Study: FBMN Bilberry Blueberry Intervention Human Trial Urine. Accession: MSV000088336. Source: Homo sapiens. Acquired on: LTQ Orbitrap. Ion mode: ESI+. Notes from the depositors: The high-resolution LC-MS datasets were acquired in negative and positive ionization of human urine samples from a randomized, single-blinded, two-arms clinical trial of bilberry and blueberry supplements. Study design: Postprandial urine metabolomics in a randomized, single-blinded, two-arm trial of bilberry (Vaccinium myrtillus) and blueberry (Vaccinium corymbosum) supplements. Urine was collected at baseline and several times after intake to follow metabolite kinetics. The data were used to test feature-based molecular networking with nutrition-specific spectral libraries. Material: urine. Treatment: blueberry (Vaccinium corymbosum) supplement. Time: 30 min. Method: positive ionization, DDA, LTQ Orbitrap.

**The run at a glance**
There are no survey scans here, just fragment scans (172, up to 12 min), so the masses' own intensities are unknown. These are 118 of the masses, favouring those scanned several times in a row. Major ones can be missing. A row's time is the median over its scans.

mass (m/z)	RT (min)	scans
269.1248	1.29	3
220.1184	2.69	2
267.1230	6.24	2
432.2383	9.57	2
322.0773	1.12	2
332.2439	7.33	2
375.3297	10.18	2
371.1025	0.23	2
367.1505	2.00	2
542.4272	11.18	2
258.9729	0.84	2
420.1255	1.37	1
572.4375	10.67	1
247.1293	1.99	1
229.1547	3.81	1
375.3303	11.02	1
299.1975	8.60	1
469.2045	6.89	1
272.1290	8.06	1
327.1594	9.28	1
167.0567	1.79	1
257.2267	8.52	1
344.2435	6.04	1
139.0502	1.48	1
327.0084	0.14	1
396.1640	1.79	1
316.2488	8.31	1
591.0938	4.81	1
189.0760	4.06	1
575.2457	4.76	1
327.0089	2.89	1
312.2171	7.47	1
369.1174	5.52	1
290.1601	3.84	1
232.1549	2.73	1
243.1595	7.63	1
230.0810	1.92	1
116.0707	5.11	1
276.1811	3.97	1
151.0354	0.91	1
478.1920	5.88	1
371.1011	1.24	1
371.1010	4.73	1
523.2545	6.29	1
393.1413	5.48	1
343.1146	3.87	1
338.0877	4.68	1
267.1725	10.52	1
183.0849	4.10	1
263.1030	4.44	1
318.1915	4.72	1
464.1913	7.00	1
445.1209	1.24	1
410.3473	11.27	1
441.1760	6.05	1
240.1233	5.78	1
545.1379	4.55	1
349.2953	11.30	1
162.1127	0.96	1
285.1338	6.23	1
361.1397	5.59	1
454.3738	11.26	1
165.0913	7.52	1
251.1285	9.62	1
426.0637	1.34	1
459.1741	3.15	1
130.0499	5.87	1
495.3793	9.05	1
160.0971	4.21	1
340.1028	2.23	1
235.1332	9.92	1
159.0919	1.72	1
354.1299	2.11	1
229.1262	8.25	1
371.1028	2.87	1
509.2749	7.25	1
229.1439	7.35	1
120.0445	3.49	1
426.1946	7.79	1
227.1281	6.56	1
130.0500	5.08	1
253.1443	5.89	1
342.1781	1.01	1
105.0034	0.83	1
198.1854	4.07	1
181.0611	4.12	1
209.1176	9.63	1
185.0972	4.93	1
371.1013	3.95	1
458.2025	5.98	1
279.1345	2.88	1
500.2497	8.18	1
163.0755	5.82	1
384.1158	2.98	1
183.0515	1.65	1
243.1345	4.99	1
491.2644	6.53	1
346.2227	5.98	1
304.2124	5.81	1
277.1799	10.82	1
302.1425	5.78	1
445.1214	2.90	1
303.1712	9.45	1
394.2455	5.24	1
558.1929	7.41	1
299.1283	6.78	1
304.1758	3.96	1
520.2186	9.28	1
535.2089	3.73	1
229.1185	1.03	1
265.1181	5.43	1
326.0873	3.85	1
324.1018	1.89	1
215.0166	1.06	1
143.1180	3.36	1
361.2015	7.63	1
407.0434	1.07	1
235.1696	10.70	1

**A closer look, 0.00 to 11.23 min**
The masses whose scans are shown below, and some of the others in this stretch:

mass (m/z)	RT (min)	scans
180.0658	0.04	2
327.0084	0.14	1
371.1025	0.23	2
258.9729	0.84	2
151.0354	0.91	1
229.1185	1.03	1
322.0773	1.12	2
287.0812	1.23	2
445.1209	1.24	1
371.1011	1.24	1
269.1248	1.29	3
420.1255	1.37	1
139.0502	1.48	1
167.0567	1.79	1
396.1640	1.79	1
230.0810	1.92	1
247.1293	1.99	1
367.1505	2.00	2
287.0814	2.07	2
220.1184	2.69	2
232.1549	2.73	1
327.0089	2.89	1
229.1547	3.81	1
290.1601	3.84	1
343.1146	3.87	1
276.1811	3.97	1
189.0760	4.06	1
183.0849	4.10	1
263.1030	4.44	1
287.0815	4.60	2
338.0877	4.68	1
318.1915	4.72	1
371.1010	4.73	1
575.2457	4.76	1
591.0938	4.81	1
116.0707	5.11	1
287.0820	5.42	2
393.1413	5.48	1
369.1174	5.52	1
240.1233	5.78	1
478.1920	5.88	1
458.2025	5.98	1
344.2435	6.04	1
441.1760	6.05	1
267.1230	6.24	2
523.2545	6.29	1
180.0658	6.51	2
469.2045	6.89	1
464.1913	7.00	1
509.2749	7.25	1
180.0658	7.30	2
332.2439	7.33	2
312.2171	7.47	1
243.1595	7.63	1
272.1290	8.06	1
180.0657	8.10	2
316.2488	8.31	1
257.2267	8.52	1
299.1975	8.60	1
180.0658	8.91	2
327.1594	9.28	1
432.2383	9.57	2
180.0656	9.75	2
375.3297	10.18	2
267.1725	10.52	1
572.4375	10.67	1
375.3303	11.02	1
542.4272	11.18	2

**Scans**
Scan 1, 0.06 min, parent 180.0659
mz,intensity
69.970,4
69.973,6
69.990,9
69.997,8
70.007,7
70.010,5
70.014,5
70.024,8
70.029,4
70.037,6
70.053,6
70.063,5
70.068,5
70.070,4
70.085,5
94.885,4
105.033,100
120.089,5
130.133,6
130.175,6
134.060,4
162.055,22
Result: Neutral losses: H2O to 162.055, C2H5NO2 to 105.033. C9H10NO3+; most likely C9H9NO3 as [M+H]+. No structure assigned. This scan alone may not settle the call. Confidence 0.89.
Possible structures for C9H9NO3 [M+H]+ (probability): Hippuric acid, O=C(O)CNC(=O)c1ccccc1 35% | something else 65%

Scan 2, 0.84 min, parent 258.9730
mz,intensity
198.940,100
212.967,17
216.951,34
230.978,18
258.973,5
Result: Reads as inorganic or metal-containing ion. Confidence 0.80.

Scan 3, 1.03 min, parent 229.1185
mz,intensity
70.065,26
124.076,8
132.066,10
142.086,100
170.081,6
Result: C10H17N2O4+; most likely C10H16N2O4 as [M+H]+. No structure assigned. Confidence 0.81.

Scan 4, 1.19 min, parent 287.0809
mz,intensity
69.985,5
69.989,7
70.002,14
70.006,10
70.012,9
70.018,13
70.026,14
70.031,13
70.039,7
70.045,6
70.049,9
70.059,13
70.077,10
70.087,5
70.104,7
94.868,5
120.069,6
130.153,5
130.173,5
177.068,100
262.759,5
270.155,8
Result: Tentative composition C9H21O6P2+. This scan alone may not settle the call. Confidence 0.72.
Possible structures for C9H20O6P2 [M+H]+ (probability): CCC1(COP(C)(=O)OC)COP(C)(=O)OC1 24% | something else 76%

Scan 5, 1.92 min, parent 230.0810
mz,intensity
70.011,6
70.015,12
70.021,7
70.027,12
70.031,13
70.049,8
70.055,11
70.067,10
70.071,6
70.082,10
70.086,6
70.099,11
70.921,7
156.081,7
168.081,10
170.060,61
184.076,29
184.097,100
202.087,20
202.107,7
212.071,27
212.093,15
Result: Neutral losses: H2O to 212.071, CO to 202.087, CH2O2 to 184.076, C2H4O2 to 170.060. Tentative composition C13H12NO3+. This scan alone may not settle the call. Much of the strong signal is not assigned to this ion.

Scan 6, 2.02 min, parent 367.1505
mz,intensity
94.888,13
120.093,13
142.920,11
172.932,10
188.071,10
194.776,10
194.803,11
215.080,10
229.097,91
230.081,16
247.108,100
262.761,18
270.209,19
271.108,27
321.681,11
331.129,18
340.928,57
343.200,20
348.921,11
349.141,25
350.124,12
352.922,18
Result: Neutral losses: NH3 to 350.124, 2 H2O to 331.129. [M+H]+ of C17H22N2O7, probably Tryptophan 2-C-mannoside, NC(Cc1c(C2OC(CO)C(O)C(O)C2O)[nH]c2ccccc12)C(=O)O. Confidence 0.79.
Possible structures for C17H22N2O7 [M+H]+ (probability): Tryptophan 2-C-mannoside, NC(Cc1c(C2OC(CO)C(O)C(O)C2O)[nH]c2ccccc12)C(=O)O 79% | something else 21%

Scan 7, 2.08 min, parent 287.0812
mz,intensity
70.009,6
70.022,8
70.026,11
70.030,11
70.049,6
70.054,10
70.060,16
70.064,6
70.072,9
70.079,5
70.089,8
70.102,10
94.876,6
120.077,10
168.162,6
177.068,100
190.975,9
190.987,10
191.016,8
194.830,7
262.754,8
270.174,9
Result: Tentative composition C9H21O6P2+. This scan alone may not settle the call. Confidence 0.51.
Possible structures for C9H20O6P2 [M+H]+ (probability): CCC1(COP(C)(=O)OC)COP(C)(=O)OC1 17% | something else 83%

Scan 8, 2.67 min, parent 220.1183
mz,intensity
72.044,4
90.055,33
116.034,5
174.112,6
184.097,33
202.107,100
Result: Neutral losses: H2O to 202.107, 2 H2O to 184.097. [M+H]+ of C9H17NO5, probably pantothenic acid, CC(C)(CO)C(O)C(=O)NCCC(=O)O. Confidence 0.79.
Possible structures for C9H17NO5 [M+H]+ (probability): pantothenic acid, CC(C)(CO)C(O)C(=O)NCCC(=O)O 79% | CC(C)(CO)C(O)C(=O)OCCC(N)=O 3% | something else 18%

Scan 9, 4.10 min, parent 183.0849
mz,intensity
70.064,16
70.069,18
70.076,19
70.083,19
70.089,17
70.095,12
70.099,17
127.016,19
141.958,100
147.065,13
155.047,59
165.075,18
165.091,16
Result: Formula: undetermined. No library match.

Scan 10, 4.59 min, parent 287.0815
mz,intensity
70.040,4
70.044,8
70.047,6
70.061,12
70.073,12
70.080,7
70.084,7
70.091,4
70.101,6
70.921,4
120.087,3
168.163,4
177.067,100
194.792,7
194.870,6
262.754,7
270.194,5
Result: Tentative composition C9H21O6P2+. This scan alone may not settle the call. Confidence 0.68.
Possible structures for C9H20O6P2 [M+H]+ (probability): CCC1(COP(C)(=O)OC)COP(C)(=O)OC1 24% | something else 76%

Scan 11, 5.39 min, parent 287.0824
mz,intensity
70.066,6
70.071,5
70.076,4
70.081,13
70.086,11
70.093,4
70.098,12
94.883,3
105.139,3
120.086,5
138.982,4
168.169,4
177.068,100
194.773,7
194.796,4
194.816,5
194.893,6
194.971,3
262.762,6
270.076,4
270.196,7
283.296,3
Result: Ranked ion formulas (unconfirmed): C16H16O3P+, score 0.16. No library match.

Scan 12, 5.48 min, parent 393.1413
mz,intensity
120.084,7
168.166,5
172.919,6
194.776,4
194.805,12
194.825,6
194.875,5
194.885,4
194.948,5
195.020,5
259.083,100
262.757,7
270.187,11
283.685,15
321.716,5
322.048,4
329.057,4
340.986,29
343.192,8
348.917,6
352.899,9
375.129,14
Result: Neutral losses: H2O to 375.129. C17H21N4O7+; most likely C17H20N4O7 as [M+H]+. No structure assigned. This scan alone may not settle the call. Confidence 0.75.
Possible structures for C17H20N4O7 [M+H]+ (probability): Cc1cc2nc3c(=O)[nH]c(=O)nc-3n(CC(O)C(O)C(O)CO)c2cc1CO 14% | Riboflavol, Cc1cc2nc3c(=O)n(O)c(=O)nc-3n(CC(O)C(O)C(O)CO)c2cc1C 13% | COc1cc2c(cc1C)nc1c(=O)[nH]c(=O)nc-1n2CC(O)C(O)C(O)CO 5% | something else 68%

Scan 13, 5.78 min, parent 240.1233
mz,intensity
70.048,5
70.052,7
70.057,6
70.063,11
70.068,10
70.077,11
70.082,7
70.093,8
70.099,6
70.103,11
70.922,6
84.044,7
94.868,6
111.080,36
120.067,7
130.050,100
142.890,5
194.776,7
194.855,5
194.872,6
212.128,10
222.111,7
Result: Neutral losses: CO to 212.128, C5H7NO3 to 111.080. Tentative composition C12H18NO4+. Confidence 0.69.

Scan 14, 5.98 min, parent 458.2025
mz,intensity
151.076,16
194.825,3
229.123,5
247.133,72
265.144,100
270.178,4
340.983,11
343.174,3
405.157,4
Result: Tentative composition C21H32NO10+. Another ion of the same compound would help confirm this. Confidence 0.70.

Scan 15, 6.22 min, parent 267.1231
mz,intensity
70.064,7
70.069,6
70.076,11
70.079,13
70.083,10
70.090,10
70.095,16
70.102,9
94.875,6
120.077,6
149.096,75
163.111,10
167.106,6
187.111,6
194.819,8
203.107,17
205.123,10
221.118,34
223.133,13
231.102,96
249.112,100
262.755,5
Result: Neutral losses: H2O to 249.112, 2 H2O to 231.102, CH2O2 to 221.118, CH2O2 + H2O to 203.107. C14H19O5+; most likely C14H18O5 as [M+H]+. No structure assigned. Confidence 0.83.

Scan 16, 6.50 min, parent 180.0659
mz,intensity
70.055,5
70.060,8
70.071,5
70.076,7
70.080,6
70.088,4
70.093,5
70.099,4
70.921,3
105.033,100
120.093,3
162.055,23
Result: Neutral losses: H2O to 162.055, C2H5NO2 to 105.033. [M+H]+ of C9H9NO3; a weak lead is Hippuric acid, O=C(O)CNC(=O)c1ccccc1 or something close to it. Confidence 0.64. Class: Benzene and substituted derivatives.
Possible structures for C9H9NO3 [M+H]+ (probability): Hippuric acid, O=C(O)CNC(=O)c1ccccc1 36% | something else 64%

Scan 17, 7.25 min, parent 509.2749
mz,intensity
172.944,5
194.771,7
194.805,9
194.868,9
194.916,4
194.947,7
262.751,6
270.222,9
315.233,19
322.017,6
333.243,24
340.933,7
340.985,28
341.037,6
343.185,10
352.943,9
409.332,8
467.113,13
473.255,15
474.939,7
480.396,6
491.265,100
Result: Neutral losses: H2O to 491.265, C6H8O6 to 333.243. Formula: undetermined. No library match.

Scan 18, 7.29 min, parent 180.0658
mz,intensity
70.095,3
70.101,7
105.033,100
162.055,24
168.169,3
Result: Neutral losses: H2O to 162.055, C2H5NO2 to 105.033. [M+H]+ of C9H9NO3, probably Hippuric acid, O=C(O)CNC(=O)c1ccccc1. This scan alone may not settle the call. Confidence 0.70.
Possible structures for C9H9NO3 [M+H]+ (probability): Hippuric acid, O=C(O)CNC(=O)c1ccccc1 70% | something else 30%

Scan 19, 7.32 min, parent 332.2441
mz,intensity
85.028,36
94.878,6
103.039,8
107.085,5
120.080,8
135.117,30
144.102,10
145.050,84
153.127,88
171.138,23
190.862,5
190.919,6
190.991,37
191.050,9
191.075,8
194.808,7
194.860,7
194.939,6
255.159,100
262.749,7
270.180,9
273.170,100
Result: Neutral losses: C3H9N to 273.170. Likely the lipid CAR 10:0;O (C17H33NO5, [M+H]+). Confidence 0.75.

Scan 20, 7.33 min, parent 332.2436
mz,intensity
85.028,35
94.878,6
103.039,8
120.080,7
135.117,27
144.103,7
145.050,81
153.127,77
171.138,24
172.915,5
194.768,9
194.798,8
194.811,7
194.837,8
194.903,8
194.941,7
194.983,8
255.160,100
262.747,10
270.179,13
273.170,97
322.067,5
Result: Neutral losses: C3H9N to 273.170. The ion is C17H34NO5+. Confidence 0.92.

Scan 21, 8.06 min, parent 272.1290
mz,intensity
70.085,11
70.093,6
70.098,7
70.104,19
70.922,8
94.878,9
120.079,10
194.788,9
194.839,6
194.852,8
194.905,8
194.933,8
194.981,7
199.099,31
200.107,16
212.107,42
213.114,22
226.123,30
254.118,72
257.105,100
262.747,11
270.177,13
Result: Neutral losses: H2O to 254.118, CH2O2 to 226.123, C2H4O2 to 212.107. Tentative composition C16H18NO3+. This scan alone may not settle the call. Confidence 0.73.

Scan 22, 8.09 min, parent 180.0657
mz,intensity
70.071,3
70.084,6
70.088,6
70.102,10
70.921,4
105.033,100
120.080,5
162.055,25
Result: Neutral losses: H2O to 162.055, C2H5NO2 to 105.033. [M+H]+ of C9H9NO3; best candidate, uncertain: Hippuric acid, O=C(O)CNC(=O)c1ccccc1. Confidence 0.57.
Possible structures for C9H9NO3 [M+H]+ (probability): Hippuric acid, O=C(O)CNC(=O)c1ccccc1 57% | something else 43%

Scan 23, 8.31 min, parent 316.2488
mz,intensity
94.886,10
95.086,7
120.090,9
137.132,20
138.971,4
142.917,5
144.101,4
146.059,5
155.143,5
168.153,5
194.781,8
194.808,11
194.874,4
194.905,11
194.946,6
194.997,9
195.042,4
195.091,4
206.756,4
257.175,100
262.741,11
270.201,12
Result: Neutral losses: C3H9N to 257.175. The ion is C17H34NO4+.

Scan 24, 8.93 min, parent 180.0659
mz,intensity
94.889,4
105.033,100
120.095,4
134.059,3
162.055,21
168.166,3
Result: Neutral losses: H2O to 162.055, C2H5NO2 to 105.033. [M+H]+ of C9H9NO3; best candidate, uncertain: Hippuric acid, O=C(O)CNC(=O)c1ccccc1. Confidence 0.58.
Possible structures for C9H9NO3 [M+H]+ (probability): Hippuric acid, O=C(O)CNC(=O)c1ccccc1 58% | something else 42%

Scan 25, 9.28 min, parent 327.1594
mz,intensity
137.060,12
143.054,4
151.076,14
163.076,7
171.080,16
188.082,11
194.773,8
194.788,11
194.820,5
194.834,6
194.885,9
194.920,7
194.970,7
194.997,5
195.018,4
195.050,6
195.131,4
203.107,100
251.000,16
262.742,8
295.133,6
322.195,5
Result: C20H23O4+; most likely C20H22O4 as [M+H]+. No structure assigned. Confidence 0.80.

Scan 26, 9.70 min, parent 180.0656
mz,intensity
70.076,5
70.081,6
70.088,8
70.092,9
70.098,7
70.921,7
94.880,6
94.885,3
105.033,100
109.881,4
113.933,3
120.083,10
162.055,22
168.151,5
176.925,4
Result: Neutral losses: H2O to 162.055, C2H5NO2 to 105.033. [M+H]+ of C9H9NO3; a weak lead is Hippuric acid, O=C(O)CNC(=O)c1ccccc1 or something close to it. Confidence 0.62. Class: Benzene and substituted derivatives.
Possible structures for C9H9NO3 [M+H]+ (probability): Hippuric acid, O=C(O)CNC(=O)c1ccccc1 35% | something else 65%

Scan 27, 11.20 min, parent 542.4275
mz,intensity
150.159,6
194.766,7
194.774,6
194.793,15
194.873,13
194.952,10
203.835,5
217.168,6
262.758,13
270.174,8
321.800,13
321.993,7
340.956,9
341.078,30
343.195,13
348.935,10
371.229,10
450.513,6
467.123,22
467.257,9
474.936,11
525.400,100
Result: Neutral losses: NH3 to 525.400. Tentative composition C28H56N5O5+. Much of the strong signal is not assigned to this ion.

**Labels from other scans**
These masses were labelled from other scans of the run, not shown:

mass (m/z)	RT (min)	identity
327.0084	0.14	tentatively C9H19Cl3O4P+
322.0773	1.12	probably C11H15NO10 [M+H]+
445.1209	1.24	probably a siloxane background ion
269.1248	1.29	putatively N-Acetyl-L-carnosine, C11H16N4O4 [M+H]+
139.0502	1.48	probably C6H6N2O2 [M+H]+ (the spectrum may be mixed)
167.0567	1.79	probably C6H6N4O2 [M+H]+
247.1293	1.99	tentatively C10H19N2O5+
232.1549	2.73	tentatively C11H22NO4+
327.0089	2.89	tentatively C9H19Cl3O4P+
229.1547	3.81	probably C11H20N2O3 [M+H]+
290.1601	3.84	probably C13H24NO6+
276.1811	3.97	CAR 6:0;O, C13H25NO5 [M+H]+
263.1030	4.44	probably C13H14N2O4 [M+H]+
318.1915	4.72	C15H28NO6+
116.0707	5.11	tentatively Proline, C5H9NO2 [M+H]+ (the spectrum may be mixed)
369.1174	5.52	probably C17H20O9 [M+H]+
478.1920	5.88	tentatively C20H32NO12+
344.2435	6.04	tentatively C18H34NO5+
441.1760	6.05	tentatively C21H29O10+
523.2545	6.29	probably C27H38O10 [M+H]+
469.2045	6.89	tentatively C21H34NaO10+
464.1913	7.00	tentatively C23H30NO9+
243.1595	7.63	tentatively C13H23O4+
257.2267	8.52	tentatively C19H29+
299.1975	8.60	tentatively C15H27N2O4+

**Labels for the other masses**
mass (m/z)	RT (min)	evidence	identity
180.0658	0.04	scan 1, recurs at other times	probably C9H9NO3 [M+H]+ (perhaps background, or a peak's tail)
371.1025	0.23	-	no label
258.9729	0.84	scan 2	probably an inorganic or metal-containing ion
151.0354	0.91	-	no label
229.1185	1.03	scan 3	probably C10H16N2O4 [M+H]+
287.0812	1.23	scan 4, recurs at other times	tentatively C9H21O6P2+ (perhaps background, or a peak's tail)
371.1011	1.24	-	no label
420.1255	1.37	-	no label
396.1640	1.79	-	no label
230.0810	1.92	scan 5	tentatively C13H12NO3+ (the spectrum may be mixed)
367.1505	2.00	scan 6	likely Tryptophan 2-C-mannoside, C17H22N2O7 [M+H]+
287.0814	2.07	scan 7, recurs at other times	tentatively C9H21O6P2+ (perhaps background, or a peak's tail)
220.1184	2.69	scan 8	likely pantothenic acid, C9H17NO5 [M+H]+
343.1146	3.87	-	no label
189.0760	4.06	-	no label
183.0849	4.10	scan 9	no label
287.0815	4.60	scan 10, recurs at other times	tentatively C9H21O6P2+ (perhaps background, or a peak's tail)
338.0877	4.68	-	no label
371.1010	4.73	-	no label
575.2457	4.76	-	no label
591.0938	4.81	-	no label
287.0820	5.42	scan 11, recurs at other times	no label (perhaps background, or a peak's tail)
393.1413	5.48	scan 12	probably C17H20N4O7 [M+H]+
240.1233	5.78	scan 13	tentatively C12H18NO4+
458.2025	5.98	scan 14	tentatively C21H32NO10+
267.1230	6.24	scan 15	probably C14H18O5 [M+H]+
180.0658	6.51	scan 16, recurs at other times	tentatively Hippuric acid or an isomer, C9H9NO3 [M+H]+ (perhaps background, or a peak's tail)
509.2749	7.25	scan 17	no label
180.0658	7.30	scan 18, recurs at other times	likely Hippuric acid, C9H9NO3 [M+H]+ (perhaps background, or a peak's tail)
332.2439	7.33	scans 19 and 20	likely CAR 10:0;O, C17H33NO5 [M+H]+
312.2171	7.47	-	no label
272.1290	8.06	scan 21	tentatively C16H18NO3+
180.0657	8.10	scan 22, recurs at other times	tentatively Hippuric acid, C9H9NO3 [M+H]+ (perhaps background, or a peak's tail)
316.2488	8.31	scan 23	probably C17H34NO4+
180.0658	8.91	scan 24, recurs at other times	tentatively Hippuric acid, C9H9NO3 [M+H]+ (perhaps background, or a peak's tail)
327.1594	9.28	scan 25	probably C20H22O4 [M+H]+
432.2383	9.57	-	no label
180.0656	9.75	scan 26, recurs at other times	tentatively Hippuric acid or an isomer, C9H9NO3 [M+H]+ (perhaps background, or a peak's tail)
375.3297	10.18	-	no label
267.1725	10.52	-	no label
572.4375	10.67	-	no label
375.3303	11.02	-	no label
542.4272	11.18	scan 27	tentatively C28H56N5O5+ (the spectrum may be mixed)